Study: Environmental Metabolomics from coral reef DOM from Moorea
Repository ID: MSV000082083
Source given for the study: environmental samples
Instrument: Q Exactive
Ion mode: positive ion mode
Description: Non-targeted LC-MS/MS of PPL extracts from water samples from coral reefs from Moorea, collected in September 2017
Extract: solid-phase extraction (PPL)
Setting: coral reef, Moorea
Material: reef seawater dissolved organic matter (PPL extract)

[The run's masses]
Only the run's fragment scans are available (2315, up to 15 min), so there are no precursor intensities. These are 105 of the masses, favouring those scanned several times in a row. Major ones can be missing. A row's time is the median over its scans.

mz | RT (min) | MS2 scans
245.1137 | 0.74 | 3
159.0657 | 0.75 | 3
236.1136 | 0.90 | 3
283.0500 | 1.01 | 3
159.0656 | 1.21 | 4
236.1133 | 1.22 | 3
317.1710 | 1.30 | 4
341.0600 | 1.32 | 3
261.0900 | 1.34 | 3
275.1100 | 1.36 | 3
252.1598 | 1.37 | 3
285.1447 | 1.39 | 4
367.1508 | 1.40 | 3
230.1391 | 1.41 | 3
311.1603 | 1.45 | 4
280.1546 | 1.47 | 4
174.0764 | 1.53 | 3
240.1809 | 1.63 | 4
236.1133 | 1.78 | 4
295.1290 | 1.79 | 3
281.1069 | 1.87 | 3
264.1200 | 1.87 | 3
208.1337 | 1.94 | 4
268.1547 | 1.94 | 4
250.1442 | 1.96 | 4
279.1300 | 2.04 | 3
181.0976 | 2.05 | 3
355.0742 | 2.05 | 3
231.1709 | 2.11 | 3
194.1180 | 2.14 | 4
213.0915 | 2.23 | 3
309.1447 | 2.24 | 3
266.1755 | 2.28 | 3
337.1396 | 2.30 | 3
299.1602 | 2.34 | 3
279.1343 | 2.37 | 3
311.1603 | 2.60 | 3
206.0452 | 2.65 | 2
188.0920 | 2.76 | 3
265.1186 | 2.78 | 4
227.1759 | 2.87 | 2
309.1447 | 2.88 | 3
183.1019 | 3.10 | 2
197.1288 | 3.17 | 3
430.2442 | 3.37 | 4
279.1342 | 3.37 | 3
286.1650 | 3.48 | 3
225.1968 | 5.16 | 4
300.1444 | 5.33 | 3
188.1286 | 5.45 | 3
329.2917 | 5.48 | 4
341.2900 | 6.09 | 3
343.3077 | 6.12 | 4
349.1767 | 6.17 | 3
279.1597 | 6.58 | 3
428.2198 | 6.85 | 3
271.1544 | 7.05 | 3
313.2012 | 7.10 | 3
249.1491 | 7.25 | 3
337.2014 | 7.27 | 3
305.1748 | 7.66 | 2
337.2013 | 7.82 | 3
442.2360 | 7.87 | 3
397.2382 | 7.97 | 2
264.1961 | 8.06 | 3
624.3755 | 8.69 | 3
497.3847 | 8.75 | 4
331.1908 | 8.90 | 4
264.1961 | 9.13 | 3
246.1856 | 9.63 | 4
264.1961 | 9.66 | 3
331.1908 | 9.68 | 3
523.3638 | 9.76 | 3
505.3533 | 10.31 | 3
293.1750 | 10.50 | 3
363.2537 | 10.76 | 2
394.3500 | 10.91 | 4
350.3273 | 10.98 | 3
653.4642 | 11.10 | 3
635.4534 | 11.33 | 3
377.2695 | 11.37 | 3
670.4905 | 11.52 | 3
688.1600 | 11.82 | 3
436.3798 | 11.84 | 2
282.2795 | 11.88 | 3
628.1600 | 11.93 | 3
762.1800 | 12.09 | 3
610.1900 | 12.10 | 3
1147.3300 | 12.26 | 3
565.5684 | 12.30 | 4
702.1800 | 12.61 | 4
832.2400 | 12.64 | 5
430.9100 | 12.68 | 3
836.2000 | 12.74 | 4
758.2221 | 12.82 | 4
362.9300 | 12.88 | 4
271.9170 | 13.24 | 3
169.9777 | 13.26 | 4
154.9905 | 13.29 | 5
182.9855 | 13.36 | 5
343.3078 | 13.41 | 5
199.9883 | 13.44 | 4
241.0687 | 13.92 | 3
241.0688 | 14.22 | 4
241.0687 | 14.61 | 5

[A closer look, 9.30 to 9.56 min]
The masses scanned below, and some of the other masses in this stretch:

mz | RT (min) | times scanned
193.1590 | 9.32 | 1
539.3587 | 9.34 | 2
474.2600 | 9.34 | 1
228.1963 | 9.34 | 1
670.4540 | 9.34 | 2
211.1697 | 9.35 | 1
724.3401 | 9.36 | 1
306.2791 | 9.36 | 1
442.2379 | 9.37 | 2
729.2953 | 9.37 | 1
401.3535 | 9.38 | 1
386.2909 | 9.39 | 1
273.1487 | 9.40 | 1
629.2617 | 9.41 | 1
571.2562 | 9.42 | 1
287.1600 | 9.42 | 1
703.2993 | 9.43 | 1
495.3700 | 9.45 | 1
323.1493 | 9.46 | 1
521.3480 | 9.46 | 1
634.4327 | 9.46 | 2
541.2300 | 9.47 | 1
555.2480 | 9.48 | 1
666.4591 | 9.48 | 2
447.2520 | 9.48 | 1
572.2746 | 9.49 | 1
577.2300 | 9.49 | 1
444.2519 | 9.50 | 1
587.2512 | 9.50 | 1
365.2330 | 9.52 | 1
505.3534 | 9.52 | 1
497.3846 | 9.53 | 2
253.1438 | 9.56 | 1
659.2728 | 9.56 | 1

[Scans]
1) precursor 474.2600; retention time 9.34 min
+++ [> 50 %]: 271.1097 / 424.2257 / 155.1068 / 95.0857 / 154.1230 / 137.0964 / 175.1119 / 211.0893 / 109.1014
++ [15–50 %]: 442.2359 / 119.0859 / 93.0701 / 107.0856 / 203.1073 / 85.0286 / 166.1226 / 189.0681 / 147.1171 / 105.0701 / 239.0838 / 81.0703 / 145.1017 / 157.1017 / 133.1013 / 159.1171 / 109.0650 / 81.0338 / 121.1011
Best ion formula, uncertain: C21H42NNaO7P+. This spectrum alone may not be enough to confirm it. (p = 0.74)

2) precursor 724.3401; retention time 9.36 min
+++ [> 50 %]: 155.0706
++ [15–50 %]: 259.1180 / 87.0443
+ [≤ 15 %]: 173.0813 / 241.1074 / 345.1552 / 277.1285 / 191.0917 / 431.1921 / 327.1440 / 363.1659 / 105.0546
Ion C32H54NO17+, likely [M+NH4]+ of C32H50O17; structure open. (p = 1.00).
Chance of each structure for C32H50O17 [M+NH4]+:
- CC(O)CC(=O)OC(C)CC(=O)OC(C)CC(=O)OC(C)CC(=O)OC(C)CC(=O)OC(C)CC(=O)OC(C)CC(=O)OC(C)CC(=O)O (in silico) 24%
- something else 76%

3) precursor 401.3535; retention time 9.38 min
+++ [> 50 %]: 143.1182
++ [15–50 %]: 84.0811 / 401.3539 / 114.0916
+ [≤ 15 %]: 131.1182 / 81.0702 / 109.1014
Best ion formula, uncertain: C26H45N2O+. Another ion of the same compound would help confirm this. (p = 0.62)

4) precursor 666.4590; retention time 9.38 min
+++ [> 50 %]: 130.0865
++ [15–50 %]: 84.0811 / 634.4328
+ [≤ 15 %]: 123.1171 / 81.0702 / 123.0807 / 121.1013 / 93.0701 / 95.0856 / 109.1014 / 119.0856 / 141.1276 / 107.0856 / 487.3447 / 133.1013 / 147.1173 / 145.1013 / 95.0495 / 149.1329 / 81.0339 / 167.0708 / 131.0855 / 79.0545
Mass differences fit CH4O to 634.4328. Fragment formulas: 130.0865 C6H12NO2+, 84.0811 C5H10N+. Best ion formula, uncertain: C37H64NO9+. (p = 0.82)

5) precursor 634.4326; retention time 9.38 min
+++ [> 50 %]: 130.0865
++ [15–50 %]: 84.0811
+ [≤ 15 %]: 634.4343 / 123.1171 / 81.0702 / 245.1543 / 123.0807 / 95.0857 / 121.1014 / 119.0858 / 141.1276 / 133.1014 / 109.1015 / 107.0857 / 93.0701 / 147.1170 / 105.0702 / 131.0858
Fragments: 130.0865 C6H12NO2+, 123.1171 C9H15+, 84.0811 C5H10N+, 81.0702 C6H9+. Composition C36H60NO8+; not identified further. (p = 0.98)

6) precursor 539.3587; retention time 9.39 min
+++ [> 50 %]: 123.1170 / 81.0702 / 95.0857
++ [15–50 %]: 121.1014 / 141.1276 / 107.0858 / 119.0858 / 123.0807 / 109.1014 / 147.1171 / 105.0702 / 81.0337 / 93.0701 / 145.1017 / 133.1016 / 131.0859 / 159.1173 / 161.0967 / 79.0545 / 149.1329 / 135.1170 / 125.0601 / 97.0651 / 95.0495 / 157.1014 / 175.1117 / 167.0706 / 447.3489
Peaks explained: 123.1170 C9H15+, 95.0857 C7H11+, 81.0702 C6H9+. Ion C30H51O8+, likely [M+H]+ of C30H50O8; structure open. (p = 0.81)

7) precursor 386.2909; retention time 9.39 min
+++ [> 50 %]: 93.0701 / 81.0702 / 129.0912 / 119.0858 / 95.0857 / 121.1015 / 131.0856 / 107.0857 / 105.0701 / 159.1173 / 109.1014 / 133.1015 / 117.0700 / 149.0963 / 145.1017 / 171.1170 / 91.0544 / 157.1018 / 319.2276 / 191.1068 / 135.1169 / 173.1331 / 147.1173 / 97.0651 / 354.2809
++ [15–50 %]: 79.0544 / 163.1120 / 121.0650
Assigned ions: 129.0912 C7H13O2+, 121.1015 C9H13+, 119.0858 C9H11+, 95.0857 C7H11+, 93.0701 C7H9+, 81.0702 C6H9+. Best ion formula, uncertain: C21H40NO5+. (p = 0.85)

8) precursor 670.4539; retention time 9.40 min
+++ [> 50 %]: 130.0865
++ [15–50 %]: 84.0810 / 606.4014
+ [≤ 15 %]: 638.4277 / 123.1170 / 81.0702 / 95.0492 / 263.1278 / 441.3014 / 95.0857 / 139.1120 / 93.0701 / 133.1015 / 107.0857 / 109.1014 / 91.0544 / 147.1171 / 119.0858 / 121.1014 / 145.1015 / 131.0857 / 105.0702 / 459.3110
Assigned ions: 638.4277 C35H60NO9+, 606.4014 C34H56NO8+, 130.0865 C6H12NO2+, 84.0810 C5H10N+. Ion C36H64NO10+, likely [M+H]+ of C36H63NO10; structure open. (p = 0.91)

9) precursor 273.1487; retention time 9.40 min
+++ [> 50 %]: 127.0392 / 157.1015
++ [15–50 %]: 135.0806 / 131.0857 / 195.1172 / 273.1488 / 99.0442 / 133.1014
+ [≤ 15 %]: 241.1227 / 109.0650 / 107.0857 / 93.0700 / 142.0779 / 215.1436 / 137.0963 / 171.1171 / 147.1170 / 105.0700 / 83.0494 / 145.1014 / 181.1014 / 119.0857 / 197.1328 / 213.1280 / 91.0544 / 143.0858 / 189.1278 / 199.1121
Assigned ions: 157.1015 C12H13+, 127.0392 C6H7O3+. Composition C17H21O3+; not identified further. (p = 0.95)

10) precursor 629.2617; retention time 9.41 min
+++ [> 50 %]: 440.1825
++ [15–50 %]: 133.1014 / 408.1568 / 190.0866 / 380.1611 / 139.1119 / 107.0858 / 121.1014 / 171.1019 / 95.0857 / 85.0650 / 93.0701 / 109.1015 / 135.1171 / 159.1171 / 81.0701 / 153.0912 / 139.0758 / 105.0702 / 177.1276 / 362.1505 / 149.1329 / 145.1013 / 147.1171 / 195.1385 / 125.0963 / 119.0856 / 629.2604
By mass alone: 171.1019 C9H15O3+, 139.1119 C9H15O+, 133.1014 C10H13+, 121.1014 C9H13+, 107.0858 C8H11+. Tentative formulas, best first: C34H37N4O8+, score 0.17.

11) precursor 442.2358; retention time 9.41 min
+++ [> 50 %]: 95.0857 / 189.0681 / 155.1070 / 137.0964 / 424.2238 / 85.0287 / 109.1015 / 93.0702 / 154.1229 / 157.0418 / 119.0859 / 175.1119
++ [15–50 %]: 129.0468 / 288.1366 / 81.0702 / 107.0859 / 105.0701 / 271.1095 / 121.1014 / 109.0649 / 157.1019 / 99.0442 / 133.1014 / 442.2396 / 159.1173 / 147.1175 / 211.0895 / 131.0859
Tentative formulas, best first: C22H37NO6P+, score 0.87. Top candidate: [M+H]+ of C22H36NO6P. If C22H37NO6P+: fragments: 189.0681 C8H14O3P+, 95.0857 C7H11+.

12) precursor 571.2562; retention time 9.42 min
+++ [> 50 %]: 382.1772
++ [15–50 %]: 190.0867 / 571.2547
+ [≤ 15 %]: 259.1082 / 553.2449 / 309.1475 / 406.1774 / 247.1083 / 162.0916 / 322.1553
Assigned product ions: 553.2449 C32H33N4O5+, 382.1772 C21H24N3O4+, 259.1082 C14H15N2O3+, 190.0867 C11H12NO2+. Ion C32H35N4O6+, likely [M+H]+ of C32H34N4O6; structure open. (p = 0.96)

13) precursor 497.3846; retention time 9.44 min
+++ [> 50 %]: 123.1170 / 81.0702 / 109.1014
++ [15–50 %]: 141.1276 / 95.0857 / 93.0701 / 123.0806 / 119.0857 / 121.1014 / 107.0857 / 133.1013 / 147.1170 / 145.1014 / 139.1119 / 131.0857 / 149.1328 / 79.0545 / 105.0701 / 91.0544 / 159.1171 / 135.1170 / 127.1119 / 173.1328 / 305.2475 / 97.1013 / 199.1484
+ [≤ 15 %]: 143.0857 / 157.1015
Peaks explained: 141.1276 C9H17O+, 123.1170 C9H15+, 109.1014 C8H13+, 95.0857 C7H11+, 93.0701 C7H9+, 81.0702 C6H9+. Best ion formula, uncertain: C29H53O6+. (p = 0.82)

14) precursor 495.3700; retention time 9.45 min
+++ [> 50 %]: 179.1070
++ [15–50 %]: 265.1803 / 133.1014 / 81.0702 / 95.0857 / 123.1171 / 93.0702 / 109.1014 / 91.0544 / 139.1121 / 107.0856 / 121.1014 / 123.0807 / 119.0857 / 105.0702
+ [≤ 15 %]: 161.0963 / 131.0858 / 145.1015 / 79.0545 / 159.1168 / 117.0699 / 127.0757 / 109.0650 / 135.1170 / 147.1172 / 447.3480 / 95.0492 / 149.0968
Tentative formulas, best first: C29H51O6+, score 0.55. Top candidate: [M+H]+ of C29H50O6. If C29H51O6+: peaks explained: 265.1803 C16H25O3+, 179.1070 C11H15O2+, 133.1014 C10H13+.

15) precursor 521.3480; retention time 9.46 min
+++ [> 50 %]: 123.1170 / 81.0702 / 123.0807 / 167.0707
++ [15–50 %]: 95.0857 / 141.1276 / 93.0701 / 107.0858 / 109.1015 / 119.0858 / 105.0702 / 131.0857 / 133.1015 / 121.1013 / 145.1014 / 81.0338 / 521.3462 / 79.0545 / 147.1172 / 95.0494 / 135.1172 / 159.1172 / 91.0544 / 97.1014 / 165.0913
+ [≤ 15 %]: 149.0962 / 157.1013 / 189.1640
Peaks explained: 167.0707 C9H11O3+, 123.1170 C9H15+, 123.0807 C8H11O+, 81.0702 C6H9+. Composition C30H49O7+; not identified further. (p = 1.00)

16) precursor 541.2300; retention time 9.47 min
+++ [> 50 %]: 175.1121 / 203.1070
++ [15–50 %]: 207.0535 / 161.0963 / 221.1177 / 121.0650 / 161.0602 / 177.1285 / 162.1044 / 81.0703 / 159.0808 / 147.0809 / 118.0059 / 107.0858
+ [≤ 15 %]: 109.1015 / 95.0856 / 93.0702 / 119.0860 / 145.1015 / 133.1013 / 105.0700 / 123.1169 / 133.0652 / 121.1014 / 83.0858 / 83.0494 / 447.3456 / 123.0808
By mass alone: 121.0650 C8H9O+, 109.1015 C8H13+, 107.0858 C8H11+, 95.0856 C7H11+, 81.0703 C6H9+.

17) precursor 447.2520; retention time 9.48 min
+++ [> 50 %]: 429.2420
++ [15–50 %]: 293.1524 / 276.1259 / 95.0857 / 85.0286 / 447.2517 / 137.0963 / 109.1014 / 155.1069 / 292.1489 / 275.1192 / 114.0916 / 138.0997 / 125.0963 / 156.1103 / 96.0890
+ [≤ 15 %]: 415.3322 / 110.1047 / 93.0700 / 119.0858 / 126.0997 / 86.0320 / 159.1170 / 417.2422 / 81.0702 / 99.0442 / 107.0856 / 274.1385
Mass differences fit H2O to 429.2420. By mass alone: 155.1069 C9H15O2+, 137.0963 C9H13O+, 109.1014 C8H13+, 95.0857 C7H11+, 85.0286 C4H5O2+.

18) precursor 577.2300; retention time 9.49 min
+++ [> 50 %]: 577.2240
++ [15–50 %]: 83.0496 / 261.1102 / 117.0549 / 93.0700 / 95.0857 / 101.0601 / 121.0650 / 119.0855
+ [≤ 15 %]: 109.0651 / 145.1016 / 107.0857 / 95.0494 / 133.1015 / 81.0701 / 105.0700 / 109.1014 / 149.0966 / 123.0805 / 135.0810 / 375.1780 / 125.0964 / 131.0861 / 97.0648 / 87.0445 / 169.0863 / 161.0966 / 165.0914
By mass alone: 117.0549 C5H9O3+, 101.0601 C5H9O2+, 95.0857 C7H11+, 93.0700 C7H9+, 83.0496 C5H7O+.

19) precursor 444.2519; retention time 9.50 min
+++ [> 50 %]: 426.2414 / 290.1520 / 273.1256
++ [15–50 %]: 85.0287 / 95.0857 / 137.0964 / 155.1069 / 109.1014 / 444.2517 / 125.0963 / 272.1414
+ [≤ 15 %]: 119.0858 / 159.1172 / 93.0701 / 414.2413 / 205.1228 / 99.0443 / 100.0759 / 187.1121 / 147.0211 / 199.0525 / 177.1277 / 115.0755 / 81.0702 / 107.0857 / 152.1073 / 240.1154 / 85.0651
Fragment formulas: 426.2414 C22H37NO5P+, 290.1520 C13H25NO4P+, 273.1256 C13H22O4P+, 137.0964 C9H13O+, 95.0857 C7H11+, 85.0287 C4H5O2+. Ion C22H39NO6P+; neutral C22H38NO6P, RDBE 5; structure open.

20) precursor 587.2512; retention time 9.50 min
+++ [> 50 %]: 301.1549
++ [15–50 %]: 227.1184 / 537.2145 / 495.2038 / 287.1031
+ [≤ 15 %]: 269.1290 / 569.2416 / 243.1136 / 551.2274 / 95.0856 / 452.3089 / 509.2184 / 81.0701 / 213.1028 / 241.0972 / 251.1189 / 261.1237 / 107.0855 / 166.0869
Fragment formulas: 301.1549 C17H21N2O3+, 227.1184 C14H15N2O+. Ion C32H35N4O7+, likely [M+H]+ of C32H34N4O7; structure open. (p = 0.97)

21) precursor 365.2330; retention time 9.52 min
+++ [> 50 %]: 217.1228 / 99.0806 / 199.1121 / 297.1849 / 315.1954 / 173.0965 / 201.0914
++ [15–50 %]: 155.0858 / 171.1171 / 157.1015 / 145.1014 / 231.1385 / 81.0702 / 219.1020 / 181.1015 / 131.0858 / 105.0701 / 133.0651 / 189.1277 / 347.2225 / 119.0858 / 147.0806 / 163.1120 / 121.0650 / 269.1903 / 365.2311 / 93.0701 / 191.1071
Mass differences fit H2O to 347.2225. Peaks explained: 217.1228 C14H17O2+, 199.1121 C14H15O+, 99.0806 C6H11O+. Tentatively CCCCCC(=O)C=CC1C(O)CC(=O)C1CC=CCCCC(=O)OC (C21H32O5, [M+H]+). (p = 0.62).
Chance of each structure for C21H32O5 [M+H]+:
- CCCCCC(=O)C=CC1C(O)CC(=O)C1CC=CCCCC(=O)OC 62%
- something else 38%

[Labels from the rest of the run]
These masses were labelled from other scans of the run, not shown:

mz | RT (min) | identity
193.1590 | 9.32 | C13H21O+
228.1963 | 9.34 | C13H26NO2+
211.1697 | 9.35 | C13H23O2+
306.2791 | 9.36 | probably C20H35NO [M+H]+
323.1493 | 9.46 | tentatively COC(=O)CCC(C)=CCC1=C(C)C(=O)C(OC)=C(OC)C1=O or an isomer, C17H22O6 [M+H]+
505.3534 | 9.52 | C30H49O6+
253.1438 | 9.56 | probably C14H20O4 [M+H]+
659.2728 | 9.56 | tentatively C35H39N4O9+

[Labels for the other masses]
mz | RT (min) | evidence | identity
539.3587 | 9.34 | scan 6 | probably C30H50O8 [M+H]+
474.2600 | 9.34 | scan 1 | tentatively C21H42NNaO7P+
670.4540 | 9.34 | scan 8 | probably C36H63NO10 [M+H]+
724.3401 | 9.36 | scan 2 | probably C32H50O17 [M+NH4]+
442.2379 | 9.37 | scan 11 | unknown
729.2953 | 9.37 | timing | probably [M+Na]+ of the molecule that gives 724.3401 (C32H50O17)
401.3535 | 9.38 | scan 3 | tentatively C26H45N2O+
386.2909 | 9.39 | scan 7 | tentatively C21H40NO5+
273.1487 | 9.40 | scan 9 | C17H21O3+
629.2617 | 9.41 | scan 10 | unknown
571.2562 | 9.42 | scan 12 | probably C32H34N4O6 [M+H]+
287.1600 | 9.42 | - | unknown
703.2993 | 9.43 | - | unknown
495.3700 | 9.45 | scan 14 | unknown
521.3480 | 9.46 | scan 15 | C30H49O7+
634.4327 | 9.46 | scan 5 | C36H60NO8+
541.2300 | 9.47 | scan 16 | unknown
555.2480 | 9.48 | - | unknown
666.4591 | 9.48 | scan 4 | tentatively C37H64NO9+
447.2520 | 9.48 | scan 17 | unknown
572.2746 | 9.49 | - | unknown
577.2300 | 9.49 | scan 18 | unknown
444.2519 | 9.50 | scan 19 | C22H39NO6P+
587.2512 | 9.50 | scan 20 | probably C32H34N4O7 [M+H]+
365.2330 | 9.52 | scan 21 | tentatively CCCCCC(=O)C=CC1C(O)CC(=O)C1CC=CCCCC(=O)OC, C21H32O5 [M+H]+
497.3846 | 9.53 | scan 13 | tentatively C29H53O6+

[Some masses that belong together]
- At 9.36 min, 2 masses probably come from one molecule, C32H50O17: 724.3401 [M+NH4]+ and 729.2953 [M+Na]+.